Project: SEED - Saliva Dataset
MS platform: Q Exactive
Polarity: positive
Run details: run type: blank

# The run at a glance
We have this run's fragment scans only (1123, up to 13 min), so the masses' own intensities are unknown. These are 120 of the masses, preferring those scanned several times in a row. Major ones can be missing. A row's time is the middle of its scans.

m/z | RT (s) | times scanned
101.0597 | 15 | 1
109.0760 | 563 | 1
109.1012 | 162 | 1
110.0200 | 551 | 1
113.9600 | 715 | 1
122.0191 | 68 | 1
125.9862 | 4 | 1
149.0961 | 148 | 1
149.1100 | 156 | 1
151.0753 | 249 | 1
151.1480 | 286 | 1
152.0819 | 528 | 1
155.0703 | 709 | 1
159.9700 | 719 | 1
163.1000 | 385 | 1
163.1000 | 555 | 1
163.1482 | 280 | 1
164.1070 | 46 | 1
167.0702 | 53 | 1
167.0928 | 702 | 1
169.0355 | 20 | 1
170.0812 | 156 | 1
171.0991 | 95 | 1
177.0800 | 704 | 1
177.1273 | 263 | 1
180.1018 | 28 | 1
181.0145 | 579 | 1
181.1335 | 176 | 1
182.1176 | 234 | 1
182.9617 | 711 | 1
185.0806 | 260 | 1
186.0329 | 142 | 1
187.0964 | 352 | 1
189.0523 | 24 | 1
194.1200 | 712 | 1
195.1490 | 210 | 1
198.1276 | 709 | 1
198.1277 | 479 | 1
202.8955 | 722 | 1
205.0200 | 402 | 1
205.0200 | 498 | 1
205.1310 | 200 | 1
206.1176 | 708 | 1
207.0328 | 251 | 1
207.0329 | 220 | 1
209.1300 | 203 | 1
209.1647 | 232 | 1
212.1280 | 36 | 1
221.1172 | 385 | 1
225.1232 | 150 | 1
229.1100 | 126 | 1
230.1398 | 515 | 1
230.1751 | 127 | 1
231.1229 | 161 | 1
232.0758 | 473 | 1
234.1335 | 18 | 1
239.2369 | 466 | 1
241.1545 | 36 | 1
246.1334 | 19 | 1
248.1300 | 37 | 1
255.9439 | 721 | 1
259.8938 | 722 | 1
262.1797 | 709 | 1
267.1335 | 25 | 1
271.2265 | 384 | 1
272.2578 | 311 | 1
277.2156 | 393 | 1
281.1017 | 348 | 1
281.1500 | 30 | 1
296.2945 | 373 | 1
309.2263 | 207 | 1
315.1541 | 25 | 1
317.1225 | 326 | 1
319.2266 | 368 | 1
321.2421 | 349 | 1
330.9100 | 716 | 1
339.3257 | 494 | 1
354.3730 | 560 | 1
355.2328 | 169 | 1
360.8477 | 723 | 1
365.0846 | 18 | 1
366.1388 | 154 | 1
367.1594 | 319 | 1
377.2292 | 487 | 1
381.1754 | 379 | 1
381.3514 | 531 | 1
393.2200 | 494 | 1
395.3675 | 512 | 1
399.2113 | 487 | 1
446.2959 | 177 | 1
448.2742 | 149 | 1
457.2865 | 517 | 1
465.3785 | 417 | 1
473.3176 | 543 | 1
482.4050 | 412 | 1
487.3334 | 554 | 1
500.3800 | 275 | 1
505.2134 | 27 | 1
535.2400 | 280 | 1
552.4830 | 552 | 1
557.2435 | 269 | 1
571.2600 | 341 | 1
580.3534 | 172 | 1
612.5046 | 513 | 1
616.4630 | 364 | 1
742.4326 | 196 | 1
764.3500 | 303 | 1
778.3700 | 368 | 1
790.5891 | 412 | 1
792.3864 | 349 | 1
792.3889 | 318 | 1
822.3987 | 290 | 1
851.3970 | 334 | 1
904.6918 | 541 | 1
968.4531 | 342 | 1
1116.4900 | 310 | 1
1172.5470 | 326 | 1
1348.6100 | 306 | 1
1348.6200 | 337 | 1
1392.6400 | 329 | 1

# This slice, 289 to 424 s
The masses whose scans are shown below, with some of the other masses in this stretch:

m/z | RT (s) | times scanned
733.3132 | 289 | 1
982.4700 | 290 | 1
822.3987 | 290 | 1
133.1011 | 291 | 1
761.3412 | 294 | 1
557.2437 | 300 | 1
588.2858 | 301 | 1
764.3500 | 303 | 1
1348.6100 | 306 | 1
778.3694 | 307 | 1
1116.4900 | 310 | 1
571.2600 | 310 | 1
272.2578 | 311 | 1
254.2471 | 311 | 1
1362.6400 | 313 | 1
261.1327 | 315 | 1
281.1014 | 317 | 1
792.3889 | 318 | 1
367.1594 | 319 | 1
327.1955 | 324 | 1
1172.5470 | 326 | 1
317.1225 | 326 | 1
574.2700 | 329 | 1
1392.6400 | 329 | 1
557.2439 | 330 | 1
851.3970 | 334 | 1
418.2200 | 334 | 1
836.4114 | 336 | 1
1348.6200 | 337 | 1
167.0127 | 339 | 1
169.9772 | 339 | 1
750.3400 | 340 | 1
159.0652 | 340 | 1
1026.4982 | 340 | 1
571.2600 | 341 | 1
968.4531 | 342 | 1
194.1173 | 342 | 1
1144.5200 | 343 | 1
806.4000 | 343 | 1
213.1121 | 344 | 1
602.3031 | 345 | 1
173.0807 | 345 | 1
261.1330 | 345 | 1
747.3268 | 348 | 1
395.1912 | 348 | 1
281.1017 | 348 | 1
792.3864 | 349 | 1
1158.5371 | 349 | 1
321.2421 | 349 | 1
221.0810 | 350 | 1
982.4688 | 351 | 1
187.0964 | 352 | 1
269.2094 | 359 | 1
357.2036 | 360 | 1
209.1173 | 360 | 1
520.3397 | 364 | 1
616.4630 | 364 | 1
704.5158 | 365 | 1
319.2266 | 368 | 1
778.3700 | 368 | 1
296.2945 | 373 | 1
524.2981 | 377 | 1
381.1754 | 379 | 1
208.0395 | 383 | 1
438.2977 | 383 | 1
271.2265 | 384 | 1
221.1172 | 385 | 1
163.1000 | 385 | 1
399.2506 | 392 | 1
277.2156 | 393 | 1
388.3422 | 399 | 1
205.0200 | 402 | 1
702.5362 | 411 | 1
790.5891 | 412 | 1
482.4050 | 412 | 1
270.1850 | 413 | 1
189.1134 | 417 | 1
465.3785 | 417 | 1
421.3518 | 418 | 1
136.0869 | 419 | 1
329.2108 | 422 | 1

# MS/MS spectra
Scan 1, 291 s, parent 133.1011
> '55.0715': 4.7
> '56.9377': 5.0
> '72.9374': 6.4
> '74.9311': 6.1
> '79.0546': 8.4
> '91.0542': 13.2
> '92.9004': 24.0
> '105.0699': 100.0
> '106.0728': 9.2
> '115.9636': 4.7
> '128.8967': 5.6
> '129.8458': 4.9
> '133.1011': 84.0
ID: The ion is C10H13+. A better scan would help confirm this.
Peak formulas, by exact mass: 79.0546 = C6H7+ (C4H6 lost) | 91.0542 = C7H7+ (C3H6 lost) | 105.0699 = C8H9+ (C2H4 lost) | 133.1011 = C10H13+ (precursor)

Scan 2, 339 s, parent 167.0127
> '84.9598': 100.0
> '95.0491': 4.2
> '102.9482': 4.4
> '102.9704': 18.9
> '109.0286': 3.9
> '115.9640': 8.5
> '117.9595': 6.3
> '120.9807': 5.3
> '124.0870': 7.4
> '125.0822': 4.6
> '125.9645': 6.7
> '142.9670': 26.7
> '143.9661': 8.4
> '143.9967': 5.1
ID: Reads as inorganic or metal-containing ion.

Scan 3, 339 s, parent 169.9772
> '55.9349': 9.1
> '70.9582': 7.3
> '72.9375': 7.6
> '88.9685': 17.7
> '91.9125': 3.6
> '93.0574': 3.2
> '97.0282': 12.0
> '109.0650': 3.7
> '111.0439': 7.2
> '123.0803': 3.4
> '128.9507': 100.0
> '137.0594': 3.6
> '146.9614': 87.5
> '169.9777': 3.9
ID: Probably not a sample metabolite as such: iron adduct ion, FeC4H6N2O2+.

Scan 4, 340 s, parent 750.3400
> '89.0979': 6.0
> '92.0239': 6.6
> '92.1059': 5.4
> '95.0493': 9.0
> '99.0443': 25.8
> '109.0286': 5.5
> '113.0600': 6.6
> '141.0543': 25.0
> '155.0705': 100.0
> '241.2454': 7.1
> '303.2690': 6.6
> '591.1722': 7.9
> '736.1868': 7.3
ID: Low-mass fragments fit 155.0705 C8H11O3+, 141.0543 C7H9O3+, 113.0600 C6H9O2+, 109.0286 C6H5O2+, 99.0443 C5H7O2+, 95.0493 C6H7O+, 92.0239 C4H2N3+. Ranked ion formulas (unconfirmed): C46H49NNaO7+, score 0.14; C31H52N5O16+, score 0.08.

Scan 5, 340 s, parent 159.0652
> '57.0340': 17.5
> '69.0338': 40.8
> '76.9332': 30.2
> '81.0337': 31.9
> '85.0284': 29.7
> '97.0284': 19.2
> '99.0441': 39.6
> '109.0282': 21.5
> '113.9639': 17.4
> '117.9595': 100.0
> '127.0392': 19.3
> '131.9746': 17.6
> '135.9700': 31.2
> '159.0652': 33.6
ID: Ion C7H11O4+, likely [M+H]+ of C7H10O4; structure open.
Peak formulas, by exact mass: 57.0340 = C3H5O+ | 69.0338 = C4H5O+ (C3H6O3 lost) | 81.0337 = C5H5O+ (C2H6O3 lost) | 85.0284 = C4H5O2+ (C3H6O2 lost) | 97.0284 = C5H5O2+ (C2H6O2 lost) | 99.0441 = C5H7O2+ (C2H4O2 lost) | 109.0282 = C6H5O2+ | 127.0392 = C6H7O3+ (CH4O lost) | 159.0652 = C7H11O4+ (precursor)

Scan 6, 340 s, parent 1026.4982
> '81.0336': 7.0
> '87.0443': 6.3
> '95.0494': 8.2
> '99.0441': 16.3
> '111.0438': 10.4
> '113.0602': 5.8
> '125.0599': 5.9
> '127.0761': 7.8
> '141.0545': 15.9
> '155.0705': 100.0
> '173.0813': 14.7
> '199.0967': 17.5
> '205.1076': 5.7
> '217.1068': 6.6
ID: Low-mass fragments fit 173.0813 C8H13O4+, 155.0705 C8H11O3+, 141.0545 C7H9O3+, 125.0599 C7H9O2+, 113.0602 C6H9O2+, 111.0438 C6H7O2+, 99.0441 C5H7O2+, 95.0494 C6H7O+, 87.0443 C4H7O2+, 81.0336 C5H5O+.

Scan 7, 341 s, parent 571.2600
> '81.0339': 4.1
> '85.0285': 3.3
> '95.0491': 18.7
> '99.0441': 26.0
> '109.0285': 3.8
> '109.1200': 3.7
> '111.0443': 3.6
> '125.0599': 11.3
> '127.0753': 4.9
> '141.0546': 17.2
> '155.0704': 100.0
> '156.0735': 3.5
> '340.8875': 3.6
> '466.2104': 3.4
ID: Ion C24H43O15+, likely [M+H]+ of C24H42O15; structure open.
Peak formulas, by exact mass: 81.0339 = C5H5O+ | 95.0491 = C6H7O+ | 99.0441 = C5H7O2+ | 125.0599 = C7H9O2+ | 127.0753 = C7H11O2+ | 141.0546 = C7H9O3+ | 155.0704 = C8H11O3+
Structure candidates for C24H44O16 [M+H-H2O]+, most likely first: COCC1OC(OC2C(COC)OC(OC3C(COC)OC(O)C(OC)C3O)C(OC)C2O)C(OC)C(O)C1O, p=0.14 | COCC1OC(OC2C(COC)OC(OC3C(COC)OC(O)C(O)C3OC)C(O)C2OC)C(O)C(OC)C1O, p=0.06 | COC1C(O)OC(CO)C(OC2OC(CO)C(OC3OC(CO)C(O)C(OC)C3OC)C(OC)C2OC)C1OC, p=0.04 | something else, p=0.76

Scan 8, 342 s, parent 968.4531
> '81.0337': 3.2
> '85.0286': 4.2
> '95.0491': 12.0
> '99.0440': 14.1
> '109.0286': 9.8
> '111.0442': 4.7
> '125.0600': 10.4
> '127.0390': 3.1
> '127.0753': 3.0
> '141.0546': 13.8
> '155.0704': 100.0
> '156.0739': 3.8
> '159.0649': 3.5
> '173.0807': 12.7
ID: Low-mass fragments fit 173.0807 C8H13O4+, 155.0704 C8H11O3+, 141.0546 C7H9O3+, 125.0600 C7H9O2+, 109.0286 C6H5O2+, 99.0440 C5H7O2+, 95.0491 C6H7O+.

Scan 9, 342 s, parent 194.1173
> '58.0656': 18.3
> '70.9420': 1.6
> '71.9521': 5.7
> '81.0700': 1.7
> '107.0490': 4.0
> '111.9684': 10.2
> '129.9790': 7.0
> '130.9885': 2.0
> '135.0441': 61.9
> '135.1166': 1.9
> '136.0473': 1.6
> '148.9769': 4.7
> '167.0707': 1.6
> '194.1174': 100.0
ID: Tentatively (4-carboxyphenyl)methyl-trimethylazanium, C[N+](C)(C)Cc1ccc(C(=O)O)cc1 (C11H16NO2, [M]+).
Peak formulas, by exact mass: 58.0656 = C3H8N+ | 107.0490 = C7H7O+ (C4H9NO lost) | 135.0441 = C8H7O2+ (C3H9N lost) | 194.1174 = C11H16NO2+ (precursor)
Structure candidates for C11H16NO2 [M]+, most likely first: (4-carboxyphenyl)methyl-trimethylazanium, C[N+](C)(C)Cc1ccc(C(=O)O)cc1, p=0.51 | something else, p=0.49

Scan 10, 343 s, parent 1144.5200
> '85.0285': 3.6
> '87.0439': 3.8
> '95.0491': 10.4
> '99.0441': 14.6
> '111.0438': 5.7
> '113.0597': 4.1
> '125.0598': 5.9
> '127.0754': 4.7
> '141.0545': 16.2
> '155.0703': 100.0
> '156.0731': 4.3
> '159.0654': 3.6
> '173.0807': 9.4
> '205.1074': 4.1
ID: Best ion formula, uncertain: C54H82NO25+. This ion alone may not settle the call.
Peak formulas, by exact mass: 95.0491 = C6H7O+ | 99.0441 = C5H7O2+ | 111.0438 = C6H7O2+ | 113.0597 = C6H9O2+ | 125.0598 = C7H9O2+ | 127.0754 = C7H11O2+ | 141.0545 = C7H9O3+ | 155.0703 = C8H11O3+ | 173.0807 = C8H13O4+ | 205.1074 = C9H17O5+

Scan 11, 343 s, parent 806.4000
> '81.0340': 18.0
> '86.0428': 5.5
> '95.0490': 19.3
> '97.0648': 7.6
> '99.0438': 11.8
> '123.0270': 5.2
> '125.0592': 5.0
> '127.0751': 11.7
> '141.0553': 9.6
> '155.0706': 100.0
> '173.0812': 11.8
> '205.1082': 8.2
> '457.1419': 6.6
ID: Best ion formula, uncertain: C34H64NO20+. This ion alone may not settle the call.
Peak formulas, by exact mass: 81.0340 = C5H5O+ | 95.0490 = C6H7O+ | 97.0648 = C6H9O+ | 99.0438 = C5H7O2+ | 125.0592 = C7H9O2+ | 127.0751 = C7H11O2+ | 141.0553 = C7H9O3+ | 155.0706 = C8H11O3+ | 173.0812 = C8H13O4+

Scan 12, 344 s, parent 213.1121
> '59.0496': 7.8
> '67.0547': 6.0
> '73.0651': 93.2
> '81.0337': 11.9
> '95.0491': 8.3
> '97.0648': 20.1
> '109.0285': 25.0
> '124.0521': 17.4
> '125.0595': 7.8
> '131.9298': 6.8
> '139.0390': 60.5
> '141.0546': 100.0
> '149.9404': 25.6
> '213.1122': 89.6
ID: Ion C11H17O4+, likely [M+H]+ of C11H16O4; structure open.
Peak formulas, by exact mass: 59.0496 = C3H7O+ | 67.0547 = C5H7+ | 73.0651 = C4H9O+ | 81.0337 = C5H5O+ | 95.0491 = C6H7O+ | 97.0648 = C6H9O+ | 109.0285 = C6H5O2+ | 124.0521 = C7H8O2+• | 125.0595 = C7H9O2+ (C4H8O2 lost) | 139.0390 = C7H7O3+ (C4H10O lost) | 141.0546 = C7H9O3+ (C4H8O lost) | 213.1122 = C11H17O4+ (precursor)

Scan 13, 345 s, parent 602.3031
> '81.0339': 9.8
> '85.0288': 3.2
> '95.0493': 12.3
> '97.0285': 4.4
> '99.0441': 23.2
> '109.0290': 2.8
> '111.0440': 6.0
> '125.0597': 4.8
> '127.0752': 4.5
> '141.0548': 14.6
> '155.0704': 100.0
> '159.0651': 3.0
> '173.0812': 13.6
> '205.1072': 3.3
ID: Ion C25H48NO15+, likely [M+NH4]+ of C25H44O15; structure open.
Peak formulas, by exact mass: 81.0339 = C5H5O+ | 95.0493 = C6H7O+ | 97.0285 = C5H5O2+ | 99.0441 = C5H7O2+ | 111.0440 = C6H7O2+ | 125.0597 = C7H9O2+ | 127.0752 = C7H11O2+ | 141.0548 = C7H9O3+ | 155.0704 = C8H11O3+ | 173.0812 = C8H13O4+

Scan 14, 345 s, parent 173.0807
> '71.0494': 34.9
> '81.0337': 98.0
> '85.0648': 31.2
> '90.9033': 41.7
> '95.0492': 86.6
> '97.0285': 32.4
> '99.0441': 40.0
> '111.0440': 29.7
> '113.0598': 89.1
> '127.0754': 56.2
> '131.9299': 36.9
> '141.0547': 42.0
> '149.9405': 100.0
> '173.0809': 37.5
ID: The ion is C8H13O4+.
Peak formulas, by exact mass: 71.0494 = C4H7O+ | 81.0337 = C5H5O+ (C3H8O3 lost) | 85.0648 = C5H9O+ (C3H4O3 lost) | 95.0492 = C6H7O+ (C2H6O3 lost) | 97.0285 = C5H5O2+ (C3H8O2 lost) | 99.0441 = C5H7O2+ (C3H6O2 lost) | 111.0440 = C6H7O2+ (C2H6O2 lost) | 113.0598 = C6H9O2+ (C2H4O2 lost) | 127.0754 = C7H11O2+ (CH2O2 lost) | 141.0547 = C7H9O3+ (CH4O lost) | 173.0809 = C8H13O4+ (precursor)

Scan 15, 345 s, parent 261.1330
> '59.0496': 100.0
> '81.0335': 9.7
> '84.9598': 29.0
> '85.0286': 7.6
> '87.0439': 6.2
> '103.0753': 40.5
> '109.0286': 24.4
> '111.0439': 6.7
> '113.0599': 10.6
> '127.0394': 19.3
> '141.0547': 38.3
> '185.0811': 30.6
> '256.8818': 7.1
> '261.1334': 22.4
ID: Best ion formula, uncertain: C12H21O6+.
Peak formulas, by exact mass: 59.0496 = C3H7O+ | 81.0335 = C5H5O+ | 85.0286 = C4H5O2+ | 87.0439 = C4H7O2+ | 103.0753 = C5H11O2+ | 109.0286 = C6H5O2+ | 111.0439 = C6H7O2+ | 113.0599 = C6H9O2+ | 127.0394 = C6H7O3+ | 141.0547 = C7H9O3+ | 185.0811 = C9H13O4+ (C3H8O2 lost) | 261.1334 = C12H21O6+ (precursor)

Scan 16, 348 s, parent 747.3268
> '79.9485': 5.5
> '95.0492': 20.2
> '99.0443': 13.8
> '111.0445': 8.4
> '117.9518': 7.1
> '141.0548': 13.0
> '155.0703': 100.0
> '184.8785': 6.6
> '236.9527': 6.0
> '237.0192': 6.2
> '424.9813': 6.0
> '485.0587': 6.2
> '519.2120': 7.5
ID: Best ion formula, uncertain: C31H55O20+. This ion alone may not settle the call.
Peak formulas, by exact mass: 95.0492 = C6H7O+ | 99.0443 = C5H7O2+ | 111.0445 = C6H7O2+ | 141.0548 = C7H9O3+ | 155.0703 = C8H11O3+

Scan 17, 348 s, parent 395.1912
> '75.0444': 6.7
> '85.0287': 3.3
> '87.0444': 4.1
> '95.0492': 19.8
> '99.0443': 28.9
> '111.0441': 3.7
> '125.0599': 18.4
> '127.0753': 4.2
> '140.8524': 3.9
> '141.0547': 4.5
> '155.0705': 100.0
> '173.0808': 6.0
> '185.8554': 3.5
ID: Ion C17H31O10+, likely [M+H]+ of C17H30O10; structure open.
Peak formulas, by exact mass: 75.0444 = C3H7O2+ | 87.0444 = C4H7O2+ | 95.0492 = C6H7O+ | 99.0443 = C5H7O2+ | 125.0599 = C7H9O2+ | 127.0753 = C7H11O2+ | 141.0547 = C7H9O3+ | 155.0705 = C8H11O3+ | 173.0808 = C8H13O4+
Structure candidates for C17H30O10 [M+H]+, most likely first: COCC1OC(OC2C3COC(O3)C(OC)C2OC)C(OC)C(OC)C1O (in silico), p=0.10 | COCC1OC(OC2C3COC(O3)C(O)C2OC)C(OC)C(OC)C1OC (in silico), p=0.03 | COCC1OC(OC2C=C(OC)C(O)OC2CO)C(OC)C(OC)C1OC, p=0.03 | COCC1OC(OC2C3COC(O3)C(OC)C2OC)C(O)C(OC)C1OC (in silico), p=0.03 | something else, p=0.81

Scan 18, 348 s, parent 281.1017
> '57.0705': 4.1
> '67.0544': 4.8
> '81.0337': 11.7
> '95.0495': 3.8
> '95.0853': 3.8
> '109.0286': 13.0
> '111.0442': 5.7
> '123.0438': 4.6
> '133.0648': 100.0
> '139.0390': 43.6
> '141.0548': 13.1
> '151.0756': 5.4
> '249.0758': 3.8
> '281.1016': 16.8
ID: Best ion formula, uncertain: C14H17O6+. This ion alone may not settle the call.
Peak formulas, by exact mass: 57.0705 = C4H9+ | 67.0544 = C5H7+ | 81.0337 = C5H5O+ | 109.0286 = C6H5O2+ | 111.0442 = C6H7O2+ | 123.0438 = C7H7O2+ | 133.0648 = C9H9O+ | 139.0390 = C7H7O3+ | 141.0548 = C7H9O3+ | 151.0756 = C9H11O2+ | 281.1016 = C14H17O6+ (precursor)

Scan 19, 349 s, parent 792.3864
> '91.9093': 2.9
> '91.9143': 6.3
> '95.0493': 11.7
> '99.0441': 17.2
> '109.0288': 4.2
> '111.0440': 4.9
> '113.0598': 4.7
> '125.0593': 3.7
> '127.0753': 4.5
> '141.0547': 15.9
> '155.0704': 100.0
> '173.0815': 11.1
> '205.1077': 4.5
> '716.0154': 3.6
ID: Low-mass fragments fit 155.0704 C8H11O3+, 141.0547 C7H9O3+, 99.0441 C5H7O2+, 95.0493 C6H7O+.

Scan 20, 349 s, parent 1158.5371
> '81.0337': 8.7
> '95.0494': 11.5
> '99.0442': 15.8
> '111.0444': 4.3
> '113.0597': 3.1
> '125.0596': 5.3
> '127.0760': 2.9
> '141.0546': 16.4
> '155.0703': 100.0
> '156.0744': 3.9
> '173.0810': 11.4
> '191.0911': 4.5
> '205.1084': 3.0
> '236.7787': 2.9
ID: Best ion formula, uncertain: C48H88NO30+. This ion alone may not settle the call.
Peak formulas, by exact mass: 81.0337 = C5H5O+ | 95.0494 = C6H7O+ | 99.0442 = C5H7O2+ | 111.0444 = C6H7O2+ | 125.0596 = C7H9O2+ | 141.0546 = C7H9O3+ | 155.0703 = C8H11O3+ | 173.0810 = C8H13O4+ | 191.0911 = C8H15O5+

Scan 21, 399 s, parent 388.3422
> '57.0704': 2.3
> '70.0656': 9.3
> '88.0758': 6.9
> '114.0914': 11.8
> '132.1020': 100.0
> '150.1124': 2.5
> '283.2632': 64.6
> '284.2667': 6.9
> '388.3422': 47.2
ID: [M+H]+ of C22H45NO4; probably 2-[bis(2-hydroxyethyl)amino]ethyl hexadecanoate, CCCCCCCCCCCCCCCC(=O)OCCN(CCO)CCO or a near isomer.
Peak formulas, by exact mass: 70.0656 = C4H8N+ | 88.0758 = C4H10NO+ | 114.0914 = C6H12NO+ | 132.1020 = C6H14NO2+ | 283.2632 = C18H35O2+ | 388.3422 = C22H46NO4+ (precursor)

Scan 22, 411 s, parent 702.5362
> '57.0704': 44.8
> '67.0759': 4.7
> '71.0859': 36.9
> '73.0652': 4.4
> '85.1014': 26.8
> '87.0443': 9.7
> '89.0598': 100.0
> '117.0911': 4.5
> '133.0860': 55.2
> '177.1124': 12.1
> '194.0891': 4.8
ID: Ion C35H76NO12+, likely [M+NH4]+ of C35H72O12; structure open.
Peak formulas, by exact mass: 57.0704 = C4H9+ | 71.0859 = C5H11+ | 73.0652 = C4H9O+ | 85.1014 = C6H13+ | 87.0443 = C4H7O2+ | 89.0598 = C4H9O2+ | 117.0911 = C6H13O2+ | 133.0860 = C6H13O3+ | 177.1124 = C8H17O4+

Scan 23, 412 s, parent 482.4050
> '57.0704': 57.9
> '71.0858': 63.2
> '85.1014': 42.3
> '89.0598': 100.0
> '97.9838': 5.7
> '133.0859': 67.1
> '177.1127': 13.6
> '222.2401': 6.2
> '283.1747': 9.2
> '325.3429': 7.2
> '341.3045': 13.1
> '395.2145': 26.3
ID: Ion C25H56NO7+, likely [M+NH4]+ of C25H52O7; structure open.
Peak formulas, by exact mass: 57.0704 = C4H9+ | 71.0858 = C5H11+ | 85.1014 = C6H13+ | 283.1747 = C12H27O7+

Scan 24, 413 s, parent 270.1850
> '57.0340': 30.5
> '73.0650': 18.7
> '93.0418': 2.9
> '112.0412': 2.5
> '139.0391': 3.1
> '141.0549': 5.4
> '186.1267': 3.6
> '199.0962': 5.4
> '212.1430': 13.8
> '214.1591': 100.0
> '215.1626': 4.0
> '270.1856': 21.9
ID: Ion C18H24NO+, likely [M+H]+ of C18H23NO; structure open.
Peak formulas, by exact mass: 57.0340 = C3H5O+ | 73.0650 = C4H9O+ | 212.1430 = C15H18N+ (C3H6O lost) | 214.1591 = C15H20N+ (C3H4O lost) | 270.1856 = C18H24NO+ (precursor)

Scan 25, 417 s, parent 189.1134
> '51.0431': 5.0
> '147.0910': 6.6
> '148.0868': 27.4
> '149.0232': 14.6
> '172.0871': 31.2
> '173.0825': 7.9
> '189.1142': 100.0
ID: The ion is C10H13N4+.
Peak formulas, by exact mass: 147.0910 = C9H11N2+ (CH2N2 lost) | 148.0868 = C8H10N3+ (C2H3N lost) | 172.0871 = C10H10N3+ (NH3 lost) | 173.0825 = C9H9N4+ (CH4 lost) | 189.1142 = C10H13N4+ (precursor)

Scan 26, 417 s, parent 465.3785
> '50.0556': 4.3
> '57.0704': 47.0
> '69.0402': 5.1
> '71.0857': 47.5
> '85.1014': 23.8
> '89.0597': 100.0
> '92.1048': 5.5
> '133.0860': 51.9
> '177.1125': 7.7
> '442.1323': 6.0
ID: Ion C25H53O7+, likely [M+H]+ of C25H52O7; structure open.
Peak formulas, by exact mass: 57.0704 = C4H9+ | 71.0857 = C5H11+ | 85.1014 = C6H13+

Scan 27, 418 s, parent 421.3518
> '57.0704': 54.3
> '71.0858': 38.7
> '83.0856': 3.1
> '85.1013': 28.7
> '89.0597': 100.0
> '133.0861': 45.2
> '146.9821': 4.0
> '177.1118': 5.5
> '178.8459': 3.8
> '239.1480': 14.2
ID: Ion C23H49O6+, likely [M+H]+ of C23H48O6; structure open.
Peak formulas, by exact mass: 57.0704 = C4H9+ | 71.0858 = C5H11+ | 85.1013 = C6H13+
Structure candidates for C23H48O6 [M+H]+, most likely first: 2-[2-[2-[2-(2-tridecoxyethoxy)ethoxy]ethoxy]ethoxy]ethanol, CCCCCCCCCCCCCOCCOCCOCCOCCOCCO, p=0.48 | something else, p=0.52

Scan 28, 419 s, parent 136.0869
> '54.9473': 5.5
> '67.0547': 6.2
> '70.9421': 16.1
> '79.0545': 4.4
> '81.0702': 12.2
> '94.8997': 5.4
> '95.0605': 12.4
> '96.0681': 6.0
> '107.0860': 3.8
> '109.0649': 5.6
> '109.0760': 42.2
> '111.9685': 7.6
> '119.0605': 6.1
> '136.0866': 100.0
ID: The ion is C7H10N3+.
Peak formulas, by exact mass: 67.0547 = C5H7+ (C2H3N3 lost) | 79.0545 = C6H7+ (CH3N3 lost) | 81.0702 = C6H9+ (CHN3 lost) | 95.0605 = C5H7N2+ (C2H3N lost) | 109.0760 = C6H9N2+ (HCN lost) | 119.0605 = C7H7N2+ (NH3 lost) | 136.0866 = C7H10N3+ (precursor)

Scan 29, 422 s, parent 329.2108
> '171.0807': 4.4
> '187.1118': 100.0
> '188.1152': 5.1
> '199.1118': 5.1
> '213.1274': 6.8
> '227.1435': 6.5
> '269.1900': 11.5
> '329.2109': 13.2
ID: The ion is C21H29O3+.
Peak formulas, by exact mass: 171.0807 = C12H11O+ | 187.1118 = C13H15O+ | 199.1118 = C14H15O+ | 213.1274 = C15H17O+ | 227.1435 = C16H19O+ | 269.1900 = C19H25O+ (C2H4O2 lost) | 329.2109 = C21H29O3+ (precursor)

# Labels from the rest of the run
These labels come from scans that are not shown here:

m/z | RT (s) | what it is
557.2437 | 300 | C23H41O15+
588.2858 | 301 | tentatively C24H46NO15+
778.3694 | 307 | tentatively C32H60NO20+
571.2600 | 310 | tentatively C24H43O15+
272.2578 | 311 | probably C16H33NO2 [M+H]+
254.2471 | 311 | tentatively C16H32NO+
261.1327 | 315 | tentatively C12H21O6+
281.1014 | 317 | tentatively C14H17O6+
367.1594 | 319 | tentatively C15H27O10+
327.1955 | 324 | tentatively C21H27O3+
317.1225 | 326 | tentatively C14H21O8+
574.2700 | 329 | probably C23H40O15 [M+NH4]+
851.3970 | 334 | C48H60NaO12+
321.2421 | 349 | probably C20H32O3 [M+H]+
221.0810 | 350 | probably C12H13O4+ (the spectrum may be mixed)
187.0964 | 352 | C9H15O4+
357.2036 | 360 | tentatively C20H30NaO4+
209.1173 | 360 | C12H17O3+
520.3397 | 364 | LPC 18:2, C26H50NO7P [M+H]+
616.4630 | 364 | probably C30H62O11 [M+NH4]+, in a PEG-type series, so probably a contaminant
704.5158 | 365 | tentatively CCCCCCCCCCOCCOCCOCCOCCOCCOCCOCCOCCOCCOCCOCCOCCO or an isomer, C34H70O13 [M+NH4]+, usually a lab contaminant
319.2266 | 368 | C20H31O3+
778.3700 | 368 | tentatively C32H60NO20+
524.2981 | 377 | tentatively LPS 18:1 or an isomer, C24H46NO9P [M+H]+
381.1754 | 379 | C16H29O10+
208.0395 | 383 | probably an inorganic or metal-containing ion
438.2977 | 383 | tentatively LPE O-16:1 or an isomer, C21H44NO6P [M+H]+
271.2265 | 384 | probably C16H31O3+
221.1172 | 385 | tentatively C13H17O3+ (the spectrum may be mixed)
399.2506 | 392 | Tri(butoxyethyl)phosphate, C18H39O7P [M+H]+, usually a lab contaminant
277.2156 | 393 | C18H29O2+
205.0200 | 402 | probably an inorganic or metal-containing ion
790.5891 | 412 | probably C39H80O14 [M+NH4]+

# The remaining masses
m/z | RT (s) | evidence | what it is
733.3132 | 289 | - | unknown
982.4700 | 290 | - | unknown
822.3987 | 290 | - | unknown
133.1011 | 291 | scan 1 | probably C10H13+
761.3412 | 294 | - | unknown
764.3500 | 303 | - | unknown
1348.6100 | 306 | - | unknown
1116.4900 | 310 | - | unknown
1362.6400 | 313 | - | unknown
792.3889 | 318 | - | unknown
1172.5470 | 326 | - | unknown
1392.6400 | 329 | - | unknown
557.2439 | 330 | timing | probably [M+H]+ of the molecule that gives 574.2700 (C23H40O15)
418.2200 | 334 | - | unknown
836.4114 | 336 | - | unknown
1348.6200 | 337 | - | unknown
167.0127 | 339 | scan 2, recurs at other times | probably an inorganic or metal-containing ion (perhaps background, or a peak's tail)
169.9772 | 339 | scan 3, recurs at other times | probably an iron adduct ion (perhaps background, or a peak's tail)
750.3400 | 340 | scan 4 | unknown
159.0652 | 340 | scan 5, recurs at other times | probably C7H10O4 [M+H]+ (perhaps background, or a peak's tail)
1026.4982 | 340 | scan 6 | unknown
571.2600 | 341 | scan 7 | probably C24H42O15 [M+H]+
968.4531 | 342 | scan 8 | unknown
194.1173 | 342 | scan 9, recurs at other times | tentatively (4-carboxyphenyl)methyl-trimethylazanium, C11H16NO2 [M]+, usually a lab contaminant (perhaps background, or a peak's tail)
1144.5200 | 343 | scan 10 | tentatively C54H82NO25+
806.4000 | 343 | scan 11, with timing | probably [2M+NH4]+ of the molecule that gives 395.1912 (C17H30O10)
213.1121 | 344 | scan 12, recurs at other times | probably C11H16O4 [M+H]+ (perhaps background, or a peak's tail)
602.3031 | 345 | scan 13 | probably C25H44O15 [M+NH4]+
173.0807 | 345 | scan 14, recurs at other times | C8H13O4+ (perhaps background, or a peak's tail)
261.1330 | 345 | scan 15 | tentatively C12H21O6+
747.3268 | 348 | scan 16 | tentatively C31H55O20+
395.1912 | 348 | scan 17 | probably C17H30O10 [M+H]+
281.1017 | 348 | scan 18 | tentatively C14H17O6+
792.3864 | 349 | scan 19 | unknown
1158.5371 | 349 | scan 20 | tentatively C48H88NO30+
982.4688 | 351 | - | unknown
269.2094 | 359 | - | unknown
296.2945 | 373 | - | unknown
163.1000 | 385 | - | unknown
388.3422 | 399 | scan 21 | likely 2-[bis(2-hydroxyethyl)amino]ethyl hexadecanoate or an isomer, C22H45NO4 [M+H]+, usually a lab contaminant
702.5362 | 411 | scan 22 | probably C35H72O12 [M+NH4]+
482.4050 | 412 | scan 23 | probably C25H52O7 [M+NH4]+, in a PEG-type series, so probably a contaminant
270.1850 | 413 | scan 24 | probably C18H23NO [M+H]+
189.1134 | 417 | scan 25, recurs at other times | C10H13N4+ (perhaps background, or a peak's tail)
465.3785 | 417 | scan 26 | probably C25H52O7 [M+H]+
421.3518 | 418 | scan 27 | probably C23H48O6 [M+H]+
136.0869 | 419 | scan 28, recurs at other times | C7H10N3+ (perhaps background, or a peak's tail)
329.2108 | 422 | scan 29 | C21H29O3+

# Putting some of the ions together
- At 329 s, 2 masses probably come from one molecule, C23H40O15: 574.2700 [M+NH4]+ and 557.2439 [M+H]+.
- At 348 s, 2 masses probably come from one molecule, C17H30O10: 395.1912 [M+H]+ and 806.4000 [2M+NH4]+.